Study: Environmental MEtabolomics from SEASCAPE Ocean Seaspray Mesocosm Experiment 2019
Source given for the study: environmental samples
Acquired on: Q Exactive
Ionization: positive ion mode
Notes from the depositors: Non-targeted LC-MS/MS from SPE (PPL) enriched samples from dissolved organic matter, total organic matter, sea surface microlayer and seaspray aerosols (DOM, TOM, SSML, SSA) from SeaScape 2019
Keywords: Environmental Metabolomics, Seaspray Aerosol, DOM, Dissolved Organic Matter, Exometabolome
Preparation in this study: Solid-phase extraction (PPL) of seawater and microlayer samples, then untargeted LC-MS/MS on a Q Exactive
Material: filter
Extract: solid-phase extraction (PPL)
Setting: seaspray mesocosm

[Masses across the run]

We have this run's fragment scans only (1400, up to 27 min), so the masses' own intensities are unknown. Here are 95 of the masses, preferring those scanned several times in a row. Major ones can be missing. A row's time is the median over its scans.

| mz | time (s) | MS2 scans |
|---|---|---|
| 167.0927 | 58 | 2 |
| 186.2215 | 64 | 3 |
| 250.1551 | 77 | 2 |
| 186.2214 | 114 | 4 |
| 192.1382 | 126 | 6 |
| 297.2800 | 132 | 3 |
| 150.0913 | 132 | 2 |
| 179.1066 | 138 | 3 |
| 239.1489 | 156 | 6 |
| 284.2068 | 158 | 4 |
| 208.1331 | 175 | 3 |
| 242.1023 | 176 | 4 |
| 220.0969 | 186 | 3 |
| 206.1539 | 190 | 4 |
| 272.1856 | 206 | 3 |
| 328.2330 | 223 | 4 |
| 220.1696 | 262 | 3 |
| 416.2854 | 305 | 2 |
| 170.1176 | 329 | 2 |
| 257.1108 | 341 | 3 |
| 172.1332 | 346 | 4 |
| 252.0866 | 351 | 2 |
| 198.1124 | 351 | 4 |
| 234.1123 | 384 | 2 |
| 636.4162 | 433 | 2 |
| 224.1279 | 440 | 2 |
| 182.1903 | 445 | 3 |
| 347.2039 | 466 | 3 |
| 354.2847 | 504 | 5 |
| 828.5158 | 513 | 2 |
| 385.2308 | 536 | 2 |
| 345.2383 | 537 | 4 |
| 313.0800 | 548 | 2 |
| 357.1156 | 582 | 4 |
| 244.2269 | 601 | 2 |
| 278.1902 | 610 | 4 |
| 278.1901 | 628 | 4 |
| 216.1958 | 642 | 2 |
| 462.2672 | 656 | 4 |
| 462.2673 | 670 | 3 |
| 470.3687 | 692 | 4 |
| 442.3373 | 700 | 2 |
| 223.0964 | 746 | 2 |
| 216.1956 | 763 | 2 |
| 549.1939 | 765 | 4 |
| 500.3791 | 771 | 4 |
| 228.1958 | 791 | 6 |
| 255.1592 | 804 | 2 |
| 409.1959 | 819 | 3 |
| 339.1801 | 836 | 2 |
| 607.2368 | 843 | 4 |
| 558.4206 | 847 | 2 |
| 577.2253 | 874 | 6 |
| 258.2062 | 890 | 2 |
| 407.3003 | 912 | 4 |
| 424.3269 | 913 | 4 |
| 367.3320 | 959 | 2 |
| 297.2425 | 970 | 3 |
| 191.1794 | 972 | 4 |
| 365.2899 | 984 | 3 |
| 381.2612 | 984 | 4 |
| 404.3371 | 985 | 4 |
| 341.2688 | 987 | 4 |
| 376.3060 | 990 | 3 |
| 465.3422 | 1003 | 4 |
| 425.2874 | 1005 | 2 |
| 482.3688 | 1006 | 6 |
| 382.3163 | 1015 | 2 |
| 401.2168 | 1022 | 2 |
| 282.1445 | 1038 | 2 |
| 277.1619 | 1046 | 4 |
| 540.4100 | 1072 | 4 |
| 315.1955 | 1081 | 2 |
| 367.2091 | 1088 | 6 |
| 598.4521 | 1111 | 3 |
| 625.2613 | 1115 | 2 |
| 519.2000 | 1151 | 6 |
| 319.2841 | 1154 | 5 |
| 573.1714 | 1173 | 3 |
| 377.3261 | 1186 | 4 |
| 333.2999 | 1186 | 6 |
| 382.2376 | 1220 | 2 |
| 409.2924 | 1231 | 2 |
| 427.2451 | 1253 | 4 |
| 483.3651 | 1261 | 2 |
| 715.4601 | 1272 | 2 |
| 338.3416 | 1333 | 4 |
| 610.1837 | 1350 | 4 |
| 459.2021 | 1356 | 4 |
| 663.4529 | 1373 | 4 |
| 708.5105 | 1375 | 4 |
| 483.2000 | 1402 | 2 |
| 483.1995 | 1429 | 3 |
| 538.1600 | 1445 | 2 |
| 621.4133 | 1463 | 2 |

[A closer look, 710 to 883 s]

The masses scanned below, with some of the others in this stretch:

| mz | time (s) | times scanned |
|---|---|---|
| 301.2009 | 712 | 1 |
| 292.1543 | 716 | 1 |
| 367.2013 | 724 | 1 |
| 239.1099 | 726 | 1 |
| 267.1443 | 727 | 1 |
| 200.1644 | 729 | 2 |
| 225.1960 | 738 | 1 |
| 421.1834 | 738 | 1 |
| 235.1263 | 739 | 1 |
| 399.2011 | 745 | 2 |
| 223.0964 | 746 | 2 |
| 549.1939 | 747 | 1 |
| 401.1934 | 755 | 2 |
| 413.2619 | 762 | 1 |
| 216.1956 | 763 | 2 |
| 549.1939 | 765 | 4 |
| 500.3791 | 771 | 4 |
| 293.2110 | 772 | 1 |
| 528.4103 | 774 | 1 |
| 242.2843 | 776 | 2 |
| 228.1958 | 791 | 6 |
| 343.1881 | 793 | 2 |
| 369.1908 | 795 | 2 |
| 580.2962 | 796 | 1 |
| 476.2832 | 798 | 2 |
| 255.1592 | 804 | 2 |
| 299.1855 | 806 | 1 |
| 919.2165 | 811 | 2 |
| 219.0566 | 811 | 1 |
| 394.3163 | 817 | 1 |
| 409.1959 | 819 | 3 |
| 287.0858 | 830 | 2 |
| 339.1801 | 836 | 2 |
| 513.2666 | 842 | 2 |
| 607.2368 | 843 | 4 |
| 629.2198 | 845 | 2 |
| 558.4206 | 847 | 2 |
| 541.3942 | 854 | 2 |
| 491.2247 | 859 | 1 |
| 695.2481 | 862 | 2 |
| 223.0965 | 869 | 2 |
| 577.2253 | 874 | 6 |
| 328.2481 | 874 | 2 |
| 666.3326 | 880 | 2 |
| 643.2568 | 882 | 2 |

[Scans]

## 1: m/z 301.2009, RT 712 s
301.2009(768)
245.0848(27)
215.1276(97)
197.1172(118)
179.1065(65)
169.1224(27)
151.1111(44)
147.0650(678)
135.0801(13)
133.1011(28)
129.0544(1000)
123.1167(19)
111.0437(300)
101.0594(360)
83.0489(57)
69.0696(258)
The ion is C16H29O5+.
Assigned peaks:
m/z 69.0696 C5H9+
m/z 83.0489 C5H7O+
m/z 101.0594 C5H9O2+
m/z 111.0437 C6H7O2+ loss of C10H22O3
m/z 129.0544 C6H9O3+ loss of C10H20O2
m/z 147.0650 C6H11O4+ loss of C10H18O
m/z 151.1111 C10H15O+ loss of C6H14O4
m/z 197.1172 C11H17O3+ loss of C5H12O2
m/z 215.1276 C11H19O4+ loss of C5H10O
m/z 301.2009 C16H29O5+ precursor

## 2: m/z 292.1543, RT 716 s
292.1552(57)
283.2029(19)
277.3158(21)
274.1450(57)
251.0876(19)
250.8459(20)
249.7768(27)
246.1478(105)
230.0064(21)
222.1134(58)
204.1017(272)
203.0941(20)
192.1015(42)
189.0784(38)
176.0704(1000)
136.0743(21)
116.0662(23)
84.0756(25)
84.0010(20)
C16H22NO4+; most likely C16H21NO4 as [M+H]+. No structure assigned.
Assigned peaks:
m/z 176.0704 C10H10NO2+ loss of C6H12O2
m/z 192.1015 C11H14NO2+ loss of C5H8O2
m/z 204.1017 C12H14NO2+ loss of C4H8O2
m/z 246.1478 C15H20NO2+ loss of CH2O2
m/z 292.1552 C16H22NO4+ precursor

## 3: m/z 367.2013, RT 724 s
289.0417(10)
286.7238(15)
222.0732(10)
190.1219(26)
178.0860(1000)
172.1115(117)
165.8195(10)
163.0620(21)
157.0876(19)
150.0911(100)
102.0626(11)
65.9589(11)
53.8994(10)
C22H27N2O3+; most likely C22H26N2O3 as [M+H]+. No structure assigned.
Assigned peaks:
m/z 150.0911 C9H12NO+
m/z 172.1115 C12H14N+ loss of C10H13NO3
m/z 178.0860 C10H12NO2+ loss of C12H15NO

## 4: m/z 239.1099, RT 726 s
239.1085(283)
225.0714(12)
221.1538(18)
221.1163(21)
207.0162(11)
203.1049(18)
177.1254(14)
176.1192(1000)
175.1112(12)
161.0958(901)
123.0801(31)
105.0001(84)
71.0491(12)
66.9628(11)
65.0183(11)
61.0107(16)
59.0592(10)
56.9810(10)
Ranked ion formulas (unconfirmed): C13H19O2S+ 0.87. Assuming C13H19O2S+: peaks explained: 161.0958 C11H13O+, 105.0001 C3H5O2S+. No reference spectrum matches.

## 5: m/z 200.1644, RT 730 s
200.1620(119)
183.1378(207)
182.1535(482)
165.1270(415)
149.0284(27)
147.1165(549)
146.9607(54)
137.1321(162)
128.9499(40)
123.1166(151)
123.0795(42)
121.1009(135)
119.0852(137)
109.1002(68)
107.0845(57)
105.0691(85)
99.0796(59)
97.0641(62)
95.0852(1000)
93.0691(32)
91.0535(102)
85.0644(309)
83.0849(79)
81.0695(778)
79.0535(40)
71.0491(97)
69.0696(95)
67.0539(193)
The ion is C11H22NO2+.
Assigned peaks:
m/z 67.0539 C5H7+ loss of C6H15NO2
m/z 69.0696 C5H9+ loss of C6H13NO2
m/z 71.0491 C4H7O+ loss of C7H15NO
m/z 79.0535 C6H7+
m/z 81.0695 C6H9+ loss of C5H13NO2
m/z 83.0849 C6H11+ loss of C5H11NO2
m/z 85.0644 C5H9O+ loss of C6H13NO
m/z 91.0535 C7H7+
m/z 95.0852 C7H11+ loss of C4H11NO2
m/z 97.0641 C6H9O+ loss of C5H13NO
m/z 99.0796 C6H11O+ loss of C5H11NO
m/z 105.0691 C8H9+
m/z 107.0845 C8H11+
m/z 109.1002 C8H13+ loss of C3H9NO2
m/z 119.0852 C9H11+
m/z 121.1009 C9H13+
m/z 123.0795 C8H11O+
m/z 123.1166 C9H15+ loss of C2H7NO2
m/z 137.1321 C10H17+ loss of CH5NO2
m/z 147.1165 C11H15+ loss of 2 H2O + NH3
m/z 165.1270 C11H17O+ loss of H2O + NH3
m/z 182.1535 C11H20NO+ loss of H2O
m/z 183.1378 C11H19O2+ loss of NH3
m/z 200.1620 C11H22NO2+ precursor

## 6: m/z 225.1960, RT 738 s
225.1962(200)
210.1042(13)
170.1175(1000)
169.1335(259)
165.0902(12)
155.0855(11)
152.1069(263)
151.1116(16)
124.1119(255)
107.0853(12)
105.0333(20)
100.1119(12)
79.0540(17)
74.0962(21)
Precursor loses C4H8 to 169.1335. By mass alone: 169.1335 C9H17N2O+, 152.1069 C9H14NO+, 124.1119 C8H14N+. Formula: undetermined. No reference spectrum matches.

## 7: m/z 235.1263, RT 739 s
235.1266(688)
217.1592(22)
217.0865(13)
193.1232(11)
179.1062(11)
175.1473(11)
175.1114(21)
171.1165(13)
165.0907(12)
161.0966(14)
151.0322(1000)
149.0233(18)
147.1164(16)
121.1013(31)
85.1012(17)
C13H19N2S+; most likely C13H18N2S as [M+H]+. No structure assigned.
Assigned peaks:
m/z 151.0322 C7H7N2S+ loss of C6H12
m/z 235.1266 C13H19N2S+ precursor

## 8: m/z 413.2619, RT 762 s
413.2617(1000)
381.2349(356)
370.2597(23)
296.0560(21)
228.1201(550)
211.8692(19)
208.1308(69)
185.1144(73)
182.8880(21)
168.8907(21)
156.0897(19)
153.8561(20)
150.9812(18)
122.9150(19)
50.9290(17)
C19H38N2NaO6+; most likely C19H38N2O6 as [M+Na]+. No structure assigned.
Assigned peaks:
m/z 185.1144 C8H18NaO3+
m/z 208.1308 C10H19NNaO2+
m/z 228.1201 C9H19NNaO4+ loss of C10H19NO2
m/z 381.2349 C18H34N2NaO5+ loss of CH4O
m/z 413.2617 C19H38N2NaO6+ precursor

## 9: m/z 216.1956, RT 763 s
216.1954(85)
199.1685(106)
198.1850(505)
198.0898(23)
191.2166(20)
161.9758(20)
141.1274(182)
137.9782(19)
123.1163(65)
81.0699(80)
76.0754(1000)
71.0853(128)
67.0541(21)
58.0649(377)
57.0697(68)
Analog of Lauric isopropanolamide (CCCCCCCCCCCC(=O)NCC(C)O); mass difference -42.0470, -C3H6. That gives C12H25NO2 ([M+H]+). Reads as C3H6 fewer (shorter chain). Treat the relationship as a lead only.
Assigned peaks:
m/z 57.0697 C4H9+ loss of C8H17NO2
m/z 58.0649 C3H8N+ loss of C9H18O2
m/z 67.0541 C5H7+
m/z 71.0853 C5H11+ loss of C7H15NO2
m/z 76.0754 C3H10NO+ loss of C9H16O
m/z 81.0699 C6H9+
m/z 123.1163 C9H15+
m/z 141.1274 C9H17O+ loss of C3H9NO
m/z 198.1850 C12H24NO+ loss of H2O
m/z 199.1685 C12H23O2+ loss of NH3
m/z 216.1954 C12H26NO2+ precursor

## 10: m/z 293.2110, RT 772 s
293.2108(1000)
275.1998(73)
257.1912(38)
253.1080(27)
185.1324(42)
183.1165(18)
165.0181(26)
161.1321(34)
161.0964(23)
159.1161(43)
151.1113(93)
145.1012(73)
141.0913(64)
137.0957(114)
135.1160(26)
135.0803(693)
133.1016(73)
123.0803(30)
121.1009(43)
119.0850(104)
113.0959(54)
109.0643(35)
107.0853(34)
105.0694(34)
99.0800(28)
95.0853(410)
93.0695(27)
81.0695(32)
The ion is C18H29O3+.
Assigned peaks:
m/z 81.0695 C6H9+
m/z 95.0853 C7H11+ loss of C11H18O3
m/z 99.0800 C6H11O+ loss of C12H18O2
m/z 105.0694 C8H9+ loss of C10H20O3
m/z 107.0853 C8H11+ loss of C10H18O3
m/z 109.0643 C7H9O+ loss of C11H20O2
m/z 113.0959 C7H13O+ loss of C11H16O2
m/z 119.0850 C9H11+ loss of C9H18O3
m/z 121.1009 C9H13+ loss of C9H16O3
m/z 123.0803 C8H11O+ loss of C10H18O2
m/z 133.1016 C10H13+ loss of C8H16O3
m/z 135.0803 C9H11O+ loss of C9H18O2
m/z 137.0957 C9H13O+ loss of C9H16O2
m/z 141.0913 C8H13O2+ loss of C10H16O
m/z 145.1012 C11H13+ loss of C7H16O3
m/z 151.1113 C10H15O+ loss of C8H14O2
m/z 159.1161 C12H15+ loss of C6H14O3
m/z 161.1321 C12H17+ loss of C6H12O3
m/z 275.1998 C18H27O2+ loss of H2O
m/z 293.2108 C18H29O3+ precursor

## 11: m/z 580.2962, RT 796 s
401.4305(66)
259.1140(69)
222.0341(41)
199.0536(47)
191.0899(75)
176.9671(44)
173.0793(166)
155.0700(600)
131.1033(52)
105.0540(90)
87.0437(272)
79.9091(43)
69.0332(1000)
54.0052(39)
C26H46NO13+; most likely C26H42O13 as [M+NH4]+. No structure assigned. Likely class: Carboxylic acids and derivatives.
Ranked candidates for C26H42O13 [M+NH4]+:
CCOC(=O)CC(C)OC(=O)CC(C)OC(=O)CC(C)OC(=O)CC(C)OC(=O)CC(C)OC(=O)CC(C)O (in silico), p=0.21
other, p=0.79
Assigned peaks:
m/z 69.0332 C4H5O+
m/z 87.0437 C4H7O2+
m/z 105.0540 C4H9O3+
m/z 155.0700 C8H11O3+
m/z 176.9671 C4HO8+

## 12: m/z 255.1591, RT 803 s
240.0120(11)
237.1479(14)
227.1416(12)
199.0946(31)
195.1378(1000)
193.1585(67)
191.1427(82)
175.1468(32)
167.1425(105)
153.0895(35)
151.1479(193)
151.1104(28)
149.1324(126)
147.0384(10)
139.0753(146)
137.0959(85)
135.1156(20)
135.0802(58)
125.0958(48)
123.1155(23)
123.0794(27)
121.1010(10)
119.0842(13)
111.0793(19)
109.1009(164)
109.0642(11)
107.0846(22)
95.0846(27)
C14H23O4+; most likely C14H22O4 as [M+H]+. No structure assigned.
Assigned peaks:
m/z 109.1009 C8H13+ loss of C6H10O4
m/z 125.0958 C8H13O+ loss of C6H10O3
m/z 135.0802 C9H11O+ loss of C5H12O3
m/z 137.0959 C9H13O+ loss of C5H10O3
m/z 139.0753 C8H11O2+ loss of C6H12O2
m/z 149.1324 C11H17+ loss of C3H6O4
m/z 151.1479 C11H19+ loss of C3H4O4
m/z 167.1425 C11H19O+ loss of C3H4O3
m/z 191.1427 C13H19O+ loss of CH2O2 + H2O
m/z 193.1585 C13H21O+ loss of CH2O3
m/z 195.1378 C12H19O2+ loss of C2H4O2

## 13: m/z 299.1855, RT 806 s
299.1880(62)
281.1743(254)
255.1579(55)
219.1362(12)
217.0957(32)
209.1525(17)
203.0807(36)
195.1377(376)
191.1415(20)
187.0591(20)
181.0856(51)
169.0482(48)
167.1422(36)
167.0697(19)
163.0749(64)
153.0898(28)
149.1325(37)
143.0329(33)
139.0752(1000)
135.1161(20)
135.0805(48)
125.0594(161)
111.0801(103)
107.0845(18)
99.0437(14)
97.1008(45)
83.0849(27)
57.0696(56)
The ion is C16H27O5+.
Assigned peaks:
m/z 57.0696 C4H9+
m/z 97.1008 C7H13+
m/z 111.0801 C7H11O+ loss of C9H16O4
m/z 125.0594 C7H9O2+ loss of C9H18O3
m/z 135.0805 C9H11O+ loss of C7H16O4
m/z 139.0752 C8H11O2+ loss of C8H16O3
m/z 163.0749 C10H11O2+
m/z 181.0856 C10H13O3+ loss of C6H14O2
m/z 195.1377 C12H19O2+ loss of C4H8O3
m/z 255.1579 C14H23O4+ loss of C2H4O
m/z 281.1743 C16H25O4+ loss of H2O
m/z 299.1880 C16H27O5+ precursor

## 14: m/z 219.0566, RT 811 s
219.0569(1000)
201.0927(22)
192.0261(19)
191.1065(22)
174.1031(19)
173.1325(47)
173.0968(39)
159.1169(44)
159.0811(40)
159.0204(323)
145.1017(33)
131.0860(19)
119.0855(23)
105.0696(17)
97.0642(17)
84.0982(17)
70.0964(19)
The ion is C12H12O2P+.

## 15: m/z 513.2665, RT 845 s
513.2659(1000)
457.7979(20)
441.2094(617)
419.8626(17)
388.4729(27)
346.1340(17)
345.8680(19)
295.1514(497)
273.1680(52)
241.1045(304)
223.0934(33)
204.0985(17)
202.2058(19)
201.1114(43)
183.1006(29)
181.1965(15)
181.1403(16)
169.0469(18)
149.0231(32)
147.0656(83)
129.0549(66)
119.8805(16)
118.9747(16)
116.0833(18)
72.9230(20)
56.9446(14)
C24H42NaO10+; most likely C24H42O10 as [M+Na]+. No structure assigned.
Ranked candidates for C24H42O10 [M+Na]+:
O=C(CCCCC(=O)OCCCCOC(=O)CCCCC(=O)OCCCCO)OCCCCO, p=0.14
other, p=0.86
Assigned peaks:
m/z 129.0549 C6H9O3+
m/z 147.0656 C6H11O4+
m/z 149.0231 C8H5O3+
m/z 183.1006 C10H15O3+
m/z 201.1114 C10H17O4+
m/z 223.0934 C10H16NaO4+
m/z 241.1045 C10H18NaO5+
m/z 295.1514 C14H24NaO5+
m/z 441.2094 C20H34NaO9+ loss of C4H8O
m/z 513.2659 C24H42NaO10+ precursor

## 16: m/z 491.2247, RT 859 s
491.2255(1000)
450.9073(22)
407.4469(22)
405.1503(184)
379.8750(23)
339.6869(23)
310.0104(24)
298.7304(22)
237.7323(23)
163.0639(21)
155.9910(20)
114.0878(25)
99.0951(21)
Tentative composition C24H36NaO9+.

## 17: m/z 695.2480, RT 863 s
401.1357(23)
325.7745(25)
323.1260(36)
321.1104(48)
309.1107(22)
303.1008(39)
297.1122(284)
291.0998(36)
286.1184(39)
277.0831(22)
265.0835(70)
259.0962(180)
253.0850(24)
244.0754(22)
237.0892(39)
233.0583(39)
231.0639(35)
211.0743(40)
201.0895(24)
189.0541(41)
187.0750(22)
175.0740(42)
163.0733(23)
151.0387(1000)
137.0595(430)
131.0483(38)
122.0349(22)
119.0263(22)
The ion is C40H39O11+.
Assigned peaks:
m/z 137.0595 C8H9O2+
m/z 151.0387 C8H7O3+
m/z 189.0541 C11H9O3+
m/z 211.0743 C14H11O2+
m/z 259.0962 C15H15O4+
m/z 297.1122 C18H17O4+

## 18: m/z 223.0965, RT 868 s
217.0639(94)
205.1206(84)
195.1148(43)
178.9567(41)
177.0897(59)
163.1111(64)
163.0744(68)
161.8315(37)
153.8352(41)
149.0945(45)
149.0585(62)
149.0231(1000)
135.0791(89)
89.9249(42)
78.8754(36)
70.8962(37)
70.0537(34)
C12H15O4+; most likely C12H14O4 as [M+H]+. No structure assigned.
Ranked candidates for C12H14O4 [M+H]+:
Diethyl phthalate, CCOC(=O)c1ccccc1C(=O)OCC, p=0.39
Monobutyl phthalate, CCCCOC(=O)c1ccccc1C(=O)O, p=0.16
other, p=0.45
Assigned peaks:
m/z 149.0231 C8H5O3+ loss of C4H10O
m/z 149.0585 C9H9O2+ loss of C3H6O2
m/z 163.0744 C10H11O2+ loss of C2H4O2

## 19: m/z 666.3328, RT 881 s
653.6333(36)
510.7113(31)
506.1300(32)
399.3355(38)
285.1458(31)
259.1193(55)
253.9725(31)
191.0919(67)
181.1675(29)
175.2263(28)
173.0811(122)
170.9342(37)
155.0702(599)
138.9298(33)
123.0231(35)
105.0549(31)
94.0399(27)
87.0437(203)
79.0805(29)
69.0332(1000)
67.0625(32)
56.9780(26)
C30H52NO15+; most likely C30H48O15 as [M+NH4]+. No structure assigned. Likely class: Carboxylic acids and derivatives.
Ranked candidates for C30H48O15 [M+NH4]+:
CCOC(=O)CC(C)OC(=O)CC(C)OC(=O)CC(C)OC(=O)CC(C)OC(=O)CC(C)OC(=O)CC(C)OC(=O)CC(C)O (in silico), p=0.17
other, p=0.83
Assigned peaks:
m/z 69.0332 C4H5O+
m/z 87.0437 C4H7O2+
m/z 155.0702 C8H11O3+
m/z 173.0811 C8H13O4+
m/z 191.0919 C8H15O5+

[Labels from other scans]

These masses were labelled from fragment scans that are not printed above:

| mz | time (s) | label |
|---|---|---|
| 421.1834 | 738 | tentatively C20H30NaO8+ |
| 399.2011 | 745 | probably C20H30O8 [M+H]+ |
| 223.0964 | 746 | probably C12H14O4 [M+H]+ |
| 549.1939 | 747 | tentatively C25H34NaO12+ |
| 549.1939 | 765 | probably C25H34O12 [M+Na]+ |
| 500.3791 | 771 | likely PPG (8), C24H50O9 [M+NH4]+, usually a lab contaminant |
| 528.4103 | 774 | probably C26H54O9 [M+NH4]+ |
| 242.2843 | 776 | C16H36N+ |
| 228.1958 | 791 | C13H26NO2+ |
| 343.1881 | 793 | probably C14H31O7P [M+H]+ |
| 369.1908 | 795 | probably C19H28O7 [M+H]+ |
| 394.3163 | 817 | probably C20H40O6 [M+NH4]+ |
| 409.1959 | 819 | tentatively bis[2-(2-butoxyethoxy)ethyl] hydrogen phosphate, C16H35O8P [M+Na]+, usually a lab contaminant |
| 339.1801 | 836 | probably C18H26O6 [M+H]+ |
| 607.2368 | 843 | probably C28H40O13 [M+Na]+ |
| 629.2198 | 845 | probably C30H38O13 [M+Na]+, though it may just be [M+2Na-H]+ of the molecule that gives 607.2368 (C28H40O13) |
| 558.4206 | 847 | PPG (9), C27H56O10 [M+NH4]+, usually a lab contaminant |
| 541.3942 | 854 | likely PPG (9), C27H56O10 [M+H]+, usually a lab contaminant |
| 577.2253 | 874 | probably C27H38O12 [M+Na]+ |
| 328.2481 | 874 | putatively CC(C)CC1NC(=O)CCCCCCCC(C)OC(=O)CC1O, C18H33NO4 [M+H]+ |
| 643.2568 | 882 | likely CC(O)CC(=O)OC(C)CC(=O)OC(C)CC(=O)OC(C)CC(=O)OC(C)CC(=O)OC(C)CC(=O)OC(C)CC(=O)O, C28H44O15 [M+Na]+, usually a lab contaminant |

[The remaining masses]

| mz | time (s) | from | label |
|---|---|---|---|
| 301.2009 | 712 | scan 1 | C16H29O5+ |
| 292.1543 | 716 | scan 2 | probably C16H21NO4 [M+H]+ |
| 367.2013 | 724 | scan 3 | probably C22H26N2O3 [M+H]+ |
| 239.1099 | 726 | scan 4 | unlabelled |
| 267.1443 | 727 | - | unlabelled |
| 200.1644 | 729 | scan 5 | C11H22NO2+ |
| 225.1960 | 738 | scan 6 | unlabelled |
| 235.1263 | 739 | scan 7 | probably C13H18N2S [M+H]+ |
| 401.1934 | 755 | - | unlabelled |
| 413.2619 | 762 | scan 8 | probably C19H38N2O6 [M+Na]+ |
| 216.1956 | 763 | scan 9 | probably C12H25NO2 [M+H]+ |
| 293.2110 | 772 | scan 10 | C18H29O3+ |
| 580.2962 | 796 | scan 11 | probably C26H42O13 [M+NH4]+ |
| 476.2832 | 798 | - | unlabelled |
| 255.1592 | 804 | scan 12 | probably C14H22O4 [M+H]+ |
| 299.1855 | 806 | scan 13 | C16H27O5+ |
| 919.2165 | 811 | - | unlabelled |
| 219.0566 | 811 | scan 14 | probably C12H12O2P+ |
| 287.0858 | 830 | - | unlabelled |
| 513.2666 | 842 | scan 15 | probably C24H42O10 [M+Na]+ |
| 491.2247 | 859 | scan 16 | tentatively C24H36NaO9+ |
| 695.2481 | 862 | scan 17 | C40H39O11+ |
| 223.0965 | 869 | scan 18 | probably C12H14O4 [M+H]+ |
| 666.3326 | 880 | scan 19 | probably C30H48O15 [M+NH4]+ |